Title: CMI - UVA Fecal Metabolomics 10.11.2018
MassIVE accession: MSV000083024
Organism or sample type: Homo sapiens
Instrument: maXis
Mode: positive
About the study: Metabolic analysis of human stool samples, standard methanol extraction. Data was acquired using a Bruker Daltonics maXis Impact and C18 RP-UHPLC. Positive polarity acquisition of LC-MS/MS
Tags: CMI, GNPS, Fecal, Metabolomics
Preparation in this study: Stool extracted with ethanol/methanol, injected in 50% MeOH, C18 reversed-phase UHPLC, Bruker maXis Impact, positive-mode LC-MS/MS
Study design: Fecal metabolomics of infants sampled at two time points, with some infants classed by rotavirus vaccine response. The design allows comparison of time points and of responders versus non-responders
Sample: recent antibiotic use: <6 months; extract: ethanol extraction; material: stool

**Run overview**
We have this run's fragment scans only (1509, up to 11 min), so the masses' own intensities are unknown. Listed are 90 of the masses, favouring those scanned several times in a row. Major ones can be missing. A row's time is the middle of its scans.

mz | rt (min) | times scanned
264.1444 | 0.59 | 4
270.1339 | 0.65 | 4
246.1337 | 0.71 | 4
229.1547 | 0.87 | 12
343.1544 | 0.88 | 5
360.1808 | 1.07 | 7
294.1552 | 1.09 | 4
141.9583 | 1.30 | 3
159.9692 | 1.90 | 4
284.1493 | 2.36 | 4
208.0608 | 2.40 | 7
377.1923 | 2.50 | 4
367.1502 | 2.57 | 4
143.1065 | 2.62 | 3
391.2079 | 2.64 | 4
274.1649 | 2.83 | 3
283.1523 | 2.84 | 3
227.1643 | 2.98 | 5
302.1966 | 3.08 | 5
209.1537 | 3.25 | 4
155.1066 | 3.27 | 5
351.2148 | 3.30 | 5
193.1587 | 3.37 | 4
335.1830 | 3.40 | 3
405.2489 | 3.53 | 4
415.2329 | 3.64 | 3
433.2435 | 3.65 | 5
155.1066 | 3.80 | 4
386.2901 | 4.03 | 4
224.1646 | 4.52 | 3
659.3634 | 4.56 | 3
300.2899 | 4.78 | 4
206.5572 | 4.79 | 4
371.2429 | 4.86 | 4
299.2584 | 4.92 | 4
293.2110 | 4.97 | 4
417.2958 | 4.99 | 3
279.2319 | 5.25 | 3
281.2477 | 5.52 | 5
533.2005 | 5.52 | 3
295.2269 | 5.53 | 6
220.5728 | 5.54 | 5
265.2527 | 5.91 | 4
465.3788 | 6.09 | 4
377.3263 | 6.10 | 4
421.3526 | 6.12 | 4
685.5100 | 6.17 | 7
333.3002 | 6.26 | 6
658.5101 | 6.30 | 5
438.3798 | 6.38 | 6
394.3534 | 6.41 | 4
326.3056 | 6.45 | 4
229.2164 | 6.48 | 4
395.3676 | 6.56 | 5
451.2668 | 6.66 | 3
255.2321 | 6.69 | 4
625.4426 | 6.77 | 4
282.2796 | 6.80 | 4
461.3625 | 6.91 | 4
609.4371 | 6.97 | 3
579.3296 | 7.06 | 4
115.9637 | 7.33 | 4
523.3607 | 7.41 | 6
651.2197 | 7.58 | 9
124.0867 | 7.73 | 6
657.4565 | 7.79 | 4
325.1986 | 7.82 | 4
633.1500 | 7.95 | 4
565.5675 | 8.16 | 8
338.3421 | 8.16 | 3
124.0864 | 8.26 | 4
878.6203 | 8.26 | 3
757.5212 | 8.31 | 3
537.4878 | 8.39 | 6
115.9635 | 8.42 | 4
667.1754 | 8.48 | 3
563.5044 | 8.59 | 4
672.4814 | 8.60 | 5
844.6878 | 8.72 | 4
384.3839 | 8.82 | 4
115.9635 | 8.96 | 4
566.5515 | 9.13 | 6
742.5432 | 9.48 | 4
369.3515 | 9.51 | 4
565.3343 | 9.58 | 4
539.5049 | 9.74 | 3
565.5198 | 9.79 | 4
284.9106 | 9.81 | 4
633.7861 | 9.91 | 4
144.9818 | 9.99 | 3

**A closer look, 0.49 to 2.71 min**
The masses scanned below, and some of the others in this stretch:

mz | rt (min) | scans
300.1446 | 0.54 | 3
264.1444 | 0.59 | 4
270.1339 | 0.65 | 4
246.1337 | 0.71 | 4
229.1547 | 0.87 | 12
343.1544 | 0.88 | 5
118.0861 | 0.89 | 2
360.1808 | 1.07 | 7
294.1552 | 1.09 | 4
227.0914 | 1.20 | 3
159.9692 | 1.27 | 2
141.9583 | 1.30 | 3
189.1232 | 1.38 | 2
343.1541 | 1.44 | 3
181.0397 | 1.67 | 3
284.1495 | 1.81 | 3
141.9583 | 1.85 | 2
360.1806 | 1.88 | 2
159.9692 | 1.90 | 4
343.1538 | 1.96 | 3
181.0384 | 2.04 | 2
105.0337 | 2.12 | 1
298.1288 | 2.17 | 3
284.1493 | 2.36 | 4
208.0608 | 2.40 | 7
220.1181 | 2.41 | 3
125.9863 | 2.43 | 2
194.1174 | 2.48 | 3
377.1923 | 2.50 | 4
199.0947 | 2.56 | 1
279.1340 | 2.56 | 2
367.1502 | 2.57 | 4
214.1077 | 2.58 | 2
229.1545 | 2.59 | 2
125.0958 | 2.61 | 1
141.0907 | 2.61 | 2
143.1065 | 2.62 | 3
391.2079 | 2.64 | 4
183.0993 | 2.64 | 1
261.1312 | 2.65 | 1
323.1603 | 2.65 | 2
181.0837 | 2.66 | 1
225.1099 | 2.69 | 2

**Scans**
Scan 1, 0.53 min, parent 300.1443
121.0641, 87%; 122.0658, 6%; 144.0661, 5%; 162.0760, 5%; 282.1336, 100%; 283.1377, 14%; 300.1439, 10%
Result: C14H22NO6+; most likely C14H21NO6 as [M+H]+. No structure assigned. (p = 1.00).
Structure candidates for C14H21NO6 [M+H]+, most likely first: Oc1ccc(CCNCC2(O)OCC(O)C(O)C2O)cc1 (in silico) (6%); OCC1OC(O)(CNCCc2ccc(O)cc2)C(O)C1O (in silico) (5%); other (89%)
Assigned peaks: 300.1439 C14H22NO6+ (precursor); 282.1336 C14H20NO5+; 162.0760 C6H12NO4+; 144.0661 C6H10NO3+; 121.0641 C8H9O+

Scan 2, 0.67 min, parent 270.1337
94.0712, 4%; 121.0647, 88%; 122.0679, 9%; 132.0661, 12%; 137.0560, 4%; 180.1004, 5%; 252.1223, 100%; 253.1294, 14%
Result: C13H20NO5+; most likely C13H19NO5 as [M+H]+. No structure assigned. (p = 0.95).
Assigned peaks: 252.1223 C13H18NO4+; 132.0661 C5H10NO3+; 121.0647 C8H9O+

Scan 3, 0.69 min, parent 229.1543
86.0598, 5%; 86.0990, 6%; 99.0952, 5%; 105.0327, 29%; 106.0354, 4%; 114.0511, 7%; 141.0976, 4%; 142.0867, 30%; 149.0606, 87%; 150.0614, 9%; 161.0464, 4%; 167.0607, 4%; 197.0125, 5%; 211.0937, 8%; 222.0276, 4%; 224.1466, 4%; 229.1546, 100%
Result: Tentative composition C11H21N2O3+. This scan alone may not settle the call.

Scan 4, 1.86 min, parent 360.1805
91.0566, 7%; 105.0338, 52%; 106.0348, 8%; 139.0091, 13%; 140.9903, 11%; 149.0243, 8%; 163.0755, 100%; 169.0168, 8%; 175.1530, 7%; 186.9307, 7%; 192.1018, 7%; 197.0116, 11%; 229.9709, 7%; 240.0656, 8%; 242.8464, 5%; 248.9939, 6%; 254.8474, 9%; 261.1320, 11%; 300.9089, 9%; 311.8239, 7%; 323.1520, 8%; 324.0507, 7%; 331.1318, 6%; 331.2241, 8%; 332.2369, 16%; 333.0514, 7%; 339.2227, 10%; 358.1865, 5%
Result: Ion formula C20H26NO5+; adduct and structure open. (p = 0.99).
Assigned peaks: 192.1018 C11H14NO2+; 163.0755 C10H11O2+; 105.0338 C7H5O+

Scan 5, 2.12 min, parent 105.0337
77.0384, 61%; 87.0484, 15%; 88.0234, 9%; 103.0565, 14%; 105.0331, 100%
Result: Ion formula C7H5O+; adduct and structure open. (p = 0.96).
Structure candidates, most likely first: hept-2-en-4,6-diynal, C#CC#CC=CC=O as [M+H]+ (24%); bicyclo[4.1.0]hepta-1,3,5-trien-7-one, O=c1c2ccccc12 as [M+H]+ (6%); 4-hydroxybenzaldehyde, O=Cc1ccc(O)cc1 as [M+H-H2O]+ (4%); 2-Hydroxybenzaldehyde, O=Cc1ccccc1O as [M+H-H2O]+ (3%); other (63%)
Assigned peaks: 105.0331 C7H5O+ (precursor); 77.0384 C6H5+

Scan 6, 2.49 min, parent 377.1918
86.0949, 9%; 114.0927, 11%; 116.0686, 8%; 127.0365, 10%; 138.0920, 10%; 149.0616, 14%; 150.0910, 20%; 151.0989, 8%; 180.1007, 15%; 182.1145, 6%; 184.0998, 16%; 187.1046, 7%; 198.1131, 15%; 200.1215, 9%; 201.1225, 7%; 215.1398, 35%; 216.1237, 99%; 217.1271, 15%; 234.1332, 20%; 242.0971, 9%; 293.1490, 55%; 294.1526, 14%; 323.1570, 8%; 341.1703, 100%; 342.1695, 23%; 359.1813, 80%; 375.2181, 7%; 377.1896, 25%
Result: C16H29N2O8+; most likely C16H28N2O8 as [M+H]+. No structure assigned. (p = 0.95). Likely class: Carboxylic acids and derivatives.
Structure candidates for C16H28N2O8 [M+H]+, most likely first: CC(C)C(NCC(=O)C(O)C(O)C(O)CO)C(=O)N1CCCC1C(=O)O (in silico) (14%); other (86%)
Assigned peaks: 377.1896 C16H29N2O8+ (precursor); 359.1813 C16H27N2O7+; 341.1703 C16H25N2O6+; 293.1490 C15H21N2O4+; 234.1332 C10H20NO5+; 201.1225 C9H17N2O3+; 184.0998 C12H12N2+•; 180.1007 C10H14NO2+; 150.0910 C9H12NO+; 138.0920 C8H12NO+

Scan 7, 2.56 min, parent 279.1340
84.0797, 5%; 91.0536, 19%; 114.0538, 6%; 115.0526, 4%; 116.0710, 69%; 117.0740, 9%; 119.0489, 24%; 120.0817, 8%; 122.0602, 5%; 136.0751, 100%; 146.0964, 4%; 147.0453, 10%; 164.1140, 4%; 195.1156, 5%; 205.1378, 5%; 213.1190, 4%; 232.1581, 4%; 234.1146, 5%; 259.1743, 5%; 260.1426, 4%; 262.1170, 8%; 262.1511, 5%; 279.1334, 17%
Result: [M+H]+ of C14H18N2O4; a weak lead is tyrosyl-proline, NC(Cc1ccc(O)cc1)C(=O)N1CCCC1C(=O)O or something close to it. This scan alone may not settle the call. (p = 0.69).
Structure candidates for C14H18N2O4 [M+H]+, most likely first: tyrosyl-proline, NC(Cc1ccc(O)cc1)C(=O)N1CCCC1C(=O)O (35%); other (65%)
Assigned peaks: 279.1334 C14H19N2O4+ (precursor); 146.0964 C10H12N+; 136.0751 C8H10NO+; 122.0602 C7H8NO+; 119.0489 C8H7O+; 116.0710 C5H10NO2+; 114.0538 C5H8NO2+; 91.0536 C7H7+; 84.0797 C5H10N+

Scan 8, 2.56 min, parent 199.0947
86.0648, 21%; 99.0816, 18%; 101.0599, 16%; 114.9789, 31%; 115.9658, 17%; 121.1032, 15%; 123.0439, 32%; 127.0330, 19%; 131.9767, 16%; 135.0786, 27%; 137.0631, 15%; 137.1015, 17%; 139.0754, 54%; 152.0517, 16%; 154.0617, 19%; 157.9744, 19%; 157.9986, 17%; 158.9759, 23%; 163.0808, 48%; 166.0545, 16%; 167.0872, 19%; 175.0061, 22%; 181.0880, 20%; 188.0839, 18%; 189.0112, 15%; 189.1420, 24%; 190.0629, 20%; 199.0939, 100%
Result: Tentative composition C8H16NaO4+. This ion alone may not settle the call. Some main peaks are unassigned, so the spectrum may be mixed.

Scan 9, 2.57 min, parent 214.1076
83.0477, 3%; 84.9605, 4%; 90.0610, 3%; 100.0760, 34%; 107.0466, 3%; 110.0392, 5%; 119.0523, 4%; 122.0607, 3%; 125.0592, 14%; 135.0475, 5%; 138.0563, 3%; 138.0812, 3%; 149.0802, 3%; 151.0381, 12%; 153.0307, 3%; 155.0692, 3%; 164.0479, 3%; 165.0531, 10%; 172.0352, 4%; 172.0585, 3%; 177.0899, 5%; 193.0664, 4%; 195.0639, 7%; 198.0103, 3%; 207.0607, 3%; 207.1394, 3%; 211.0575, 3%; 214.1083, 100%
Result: C10H16NO4+; most likely C10H15NO4 as [M+H]+. No structure assigned. (p = 0.82).
Assigned peaks: 214.1083 C10H16NO4+ (precursor); 155.0692 C8H11O3+; 151.0381 C8H7O3+; 149.0802 C6H13O4+; 125.0592 C7H9O2+; 122.0607 C7H8NO+; 100.0760 C5H10NO+

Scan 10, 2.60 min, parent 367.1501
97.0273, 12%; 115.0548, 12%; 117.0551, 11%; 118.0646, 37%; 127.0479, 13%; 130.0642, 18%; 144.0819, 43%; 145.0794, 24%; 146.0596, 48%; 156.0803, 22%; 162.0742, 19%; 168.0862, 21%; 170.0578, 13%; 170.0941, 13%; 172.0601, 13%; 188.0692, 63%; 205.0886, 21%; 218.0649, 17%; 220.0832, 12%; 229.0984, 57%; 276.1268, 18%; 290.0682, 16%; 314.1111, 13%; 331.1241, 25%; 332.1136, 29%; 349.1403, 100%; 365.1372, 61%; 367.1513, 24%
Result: Ion formula C17H23N2O7+; adduct and structure open. This scan alone may not settle the call.

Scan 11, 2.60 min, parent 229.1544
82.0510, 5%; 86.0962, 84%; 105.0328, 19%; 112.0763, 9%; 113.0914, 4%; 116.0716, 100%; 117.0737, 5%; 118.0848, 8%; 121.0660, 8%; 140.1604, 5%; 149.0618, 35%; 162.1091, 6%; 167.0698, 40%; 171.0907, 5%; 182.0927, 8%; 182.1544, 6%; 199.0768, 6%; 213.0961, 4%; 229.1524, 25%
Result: C11H21N2O3+; most likely C11H20N2O3 as [M+H]+. No structure assigned.

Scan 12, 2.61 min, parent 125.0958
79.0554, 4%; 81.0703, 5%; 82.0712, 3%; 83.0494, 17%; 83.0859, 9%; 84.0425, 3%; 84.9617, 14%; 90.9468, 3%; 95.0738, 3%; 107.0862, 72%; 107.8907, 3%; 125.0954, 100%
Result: Ion formula C8H13O+; adduct and structure open. This scan alone may not settle the call. (p = 0.95).
Assigned peaks: 125.0954 C8H13O+ (precursor); 107.0862 C8H11+; 83.0859 C6H11+; 83.0494 C5H7O+; 81.0703 C6H9+

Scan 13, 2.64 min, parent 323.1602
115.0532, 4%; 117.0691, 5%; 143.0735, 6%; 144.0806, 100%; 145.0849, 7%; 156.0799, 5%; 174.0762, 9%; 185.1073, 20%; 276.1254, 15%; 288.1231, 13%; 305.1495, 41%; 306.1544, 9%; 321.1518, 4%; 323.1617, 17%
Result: C16H23N2O5+; most likely C16H22N2O5 as [M+H]+. No structure assigned. (p = 0.97).
Structure candidates for C16H22N2O5 [M+H]+, most likely first: OCC1OC(O)C(NCCc2c[nH]c3ccccc23)C(O)C1O (in silico) (12%); NCCc1cn(C2OC(CO)C(O)C(O)C2O)c2ccccc12 (6%); OCC1OC(NCCc2c[nH]c3ccccc23)C(O)C(O)C1O (in silico) (4%); other (78%)
Assigned peaks: 323.1617 C16H23N2O5+ (precursor); 305.1495 C16H21N2O4+; 288.1231 C16H18NO4+; 185.1073 C12H13N2+; 174.0762 C7H12NO4+; 156.0799 C11H10N+; 144.0806 C10H10N+; 117.0691 C9H9+; 115.0532 C9H7+

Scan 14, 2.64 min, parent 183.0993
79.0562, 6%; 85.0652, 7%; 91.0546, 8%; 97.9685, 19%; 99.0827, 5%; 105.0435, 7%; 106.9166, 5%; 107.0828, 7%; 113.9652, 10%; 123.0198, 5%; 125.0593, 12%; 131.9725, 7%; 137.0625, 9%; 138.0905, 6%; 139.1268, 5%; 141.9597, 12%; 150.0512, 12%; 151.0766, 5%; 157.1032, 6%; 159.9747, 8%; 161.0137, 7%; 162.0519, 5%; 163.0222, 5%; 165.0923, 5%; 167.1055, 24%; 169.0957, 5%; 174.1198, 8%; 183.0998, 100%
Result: Tentative composition C8H16NaO3+. This ion alone may not settle the call.

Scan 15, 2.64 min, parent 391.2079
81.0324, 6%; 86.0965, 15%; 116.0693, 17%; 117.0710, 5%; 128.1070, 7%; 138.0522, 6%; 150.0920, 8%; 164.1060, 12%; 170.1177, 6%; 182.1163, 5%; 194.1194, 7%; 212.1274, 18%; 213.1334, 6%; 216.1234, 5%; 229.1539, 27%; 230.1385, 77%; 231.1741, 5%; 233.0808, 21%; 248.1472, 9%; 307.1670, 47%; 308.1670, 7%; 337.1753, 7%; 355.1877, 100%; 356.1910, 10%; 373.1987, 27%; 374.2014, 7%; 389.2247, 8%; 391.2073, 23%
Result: Ion formula C17H31N2O8+; adduct and structure open. This scan alone may not settle the call.

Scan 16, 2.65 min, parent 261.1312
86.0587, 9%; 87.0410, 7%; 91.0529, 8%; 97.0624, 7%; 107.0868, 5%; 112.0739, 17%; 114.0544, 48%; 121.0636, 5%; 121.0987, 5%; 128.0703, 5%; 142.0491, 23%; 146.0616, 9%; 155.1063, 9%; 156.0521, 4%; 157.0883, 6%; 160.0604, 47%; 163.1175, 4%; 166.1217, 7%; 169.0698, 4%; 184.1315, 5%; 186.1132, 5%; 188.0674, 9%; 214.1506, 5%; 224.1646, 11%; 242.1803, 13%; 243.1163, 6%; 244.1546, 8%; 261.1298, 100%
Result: Tentative composition C10H22NaO6+. This ion alone may not settle the call.

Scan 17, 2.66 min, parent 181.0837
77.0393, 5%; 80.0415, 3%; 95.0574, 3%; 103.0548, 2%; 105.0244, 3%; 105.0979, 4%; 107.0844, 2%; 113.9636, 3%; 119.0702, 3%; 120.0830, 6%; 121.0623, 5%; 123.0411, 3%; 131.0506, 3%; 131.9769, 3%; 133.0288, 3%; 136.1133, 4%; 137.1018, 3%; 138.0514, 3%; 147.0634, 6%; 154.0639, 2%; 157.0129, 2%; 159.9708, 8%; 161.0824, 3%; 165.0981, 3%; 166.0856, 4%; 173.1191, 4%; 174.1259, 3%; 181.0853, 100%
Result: Precursor loses C2H4O2 to 121.0623. Fragments with one fitting formula: 119.0702 C5H11O3+.

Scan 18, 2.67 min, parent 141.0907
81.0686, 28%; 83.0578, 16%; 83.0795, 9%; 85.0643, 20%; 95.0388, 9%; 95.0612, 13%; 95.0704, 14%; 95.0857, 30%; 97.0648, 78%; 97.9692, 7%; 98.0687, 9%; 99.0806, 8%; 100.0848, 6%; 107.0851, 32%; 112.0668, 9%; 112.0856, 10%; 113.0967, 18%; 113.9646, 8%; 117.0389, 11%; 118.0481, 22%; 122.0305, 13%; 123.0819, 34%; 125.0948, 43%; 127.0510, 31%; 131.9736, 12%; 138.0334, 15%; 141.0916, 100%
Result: Tentative composition C8H13O2+.

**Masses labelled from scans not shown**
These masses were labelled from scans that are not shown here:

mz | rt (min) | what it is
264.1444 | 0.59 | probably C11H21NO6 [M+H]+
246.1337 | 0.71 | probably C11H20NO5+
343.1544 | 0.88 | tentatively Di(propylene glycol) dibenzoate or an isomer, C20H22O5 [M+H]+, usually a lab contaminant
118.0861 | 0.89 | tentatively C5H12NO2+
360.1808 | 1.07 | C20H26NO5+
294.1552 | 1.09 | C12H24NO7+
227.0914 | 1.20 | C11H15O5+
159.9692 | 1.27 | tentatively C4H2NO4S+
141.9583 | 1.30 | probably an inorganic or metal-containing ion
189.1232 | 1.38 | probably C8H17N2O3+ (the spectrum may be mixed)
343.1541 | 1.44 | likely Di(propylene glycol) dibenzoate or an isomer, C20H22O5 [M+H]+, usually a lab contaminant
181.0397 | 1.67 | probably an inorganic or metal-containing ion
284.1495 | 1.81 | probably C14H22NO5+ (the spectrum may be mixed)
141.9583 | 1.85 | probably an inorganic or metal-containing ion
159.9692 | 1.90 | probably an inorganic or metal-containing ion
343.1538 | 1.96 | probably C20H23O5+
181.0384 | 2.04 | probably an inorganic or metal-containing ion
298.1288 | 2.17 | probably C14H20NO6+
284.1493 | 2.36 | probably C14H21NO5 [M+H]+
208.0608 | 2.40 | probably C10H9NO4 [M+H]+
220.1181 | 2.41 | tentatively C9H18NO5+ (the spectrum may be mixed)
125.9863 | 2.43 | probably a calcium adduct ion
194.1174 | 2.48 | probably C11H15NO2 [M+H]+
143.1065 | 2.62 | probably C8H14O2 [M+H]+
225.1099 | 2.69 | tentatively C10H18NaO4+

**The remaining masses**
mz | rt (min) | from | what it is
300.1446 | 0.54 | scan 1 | probably C14H21NO6 [M+H]+
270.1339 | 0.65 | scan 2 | probably C13H19NO5 [M+H]+
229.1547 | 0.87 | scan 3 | tentatively C11H21N2O3+
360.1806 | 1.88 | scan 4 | C20H26NO5+
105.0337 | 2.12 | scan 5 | C7H5O+
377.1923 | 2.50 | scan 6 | probably C16H28N2O8 [M+H]+
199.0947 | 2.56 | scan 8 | tentatively C8H16NaO4+ (the spectrum may be mixed)
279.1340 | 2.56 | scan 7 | tentatively tyrosyl-proline or an isomer, C14H18N2O4 [M+H]+
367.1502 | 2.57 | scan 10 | probably C17H23N2O7+
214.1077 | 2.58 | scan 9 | probably C10H15NO4 [M+H]+
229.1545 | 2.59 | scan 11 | probably C11H20N2O3 [M+H]+
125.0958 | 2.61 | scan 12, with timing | probably [M+H-H2O]+ of the molecule that gives 143.1065 (C8H14O2)
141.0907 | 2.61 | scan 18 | tentatively C8H13O2+
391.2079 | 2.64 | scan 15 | probably C17H31N2O8+
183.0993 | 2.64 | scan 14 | tentatively C8H16NaO3+
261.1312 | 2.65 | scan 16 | tentatively C10H22NaO6+
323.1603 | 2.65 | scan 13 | probably C16H22N2O5 [M+H]+
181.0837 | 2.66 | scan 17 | unknown

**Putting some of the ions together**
- At 2.62 min, 2 masses probably come from one molecule, C8H14O2: 143.1065 [M+H]+ and 125.0958 [M+H-H2O]+.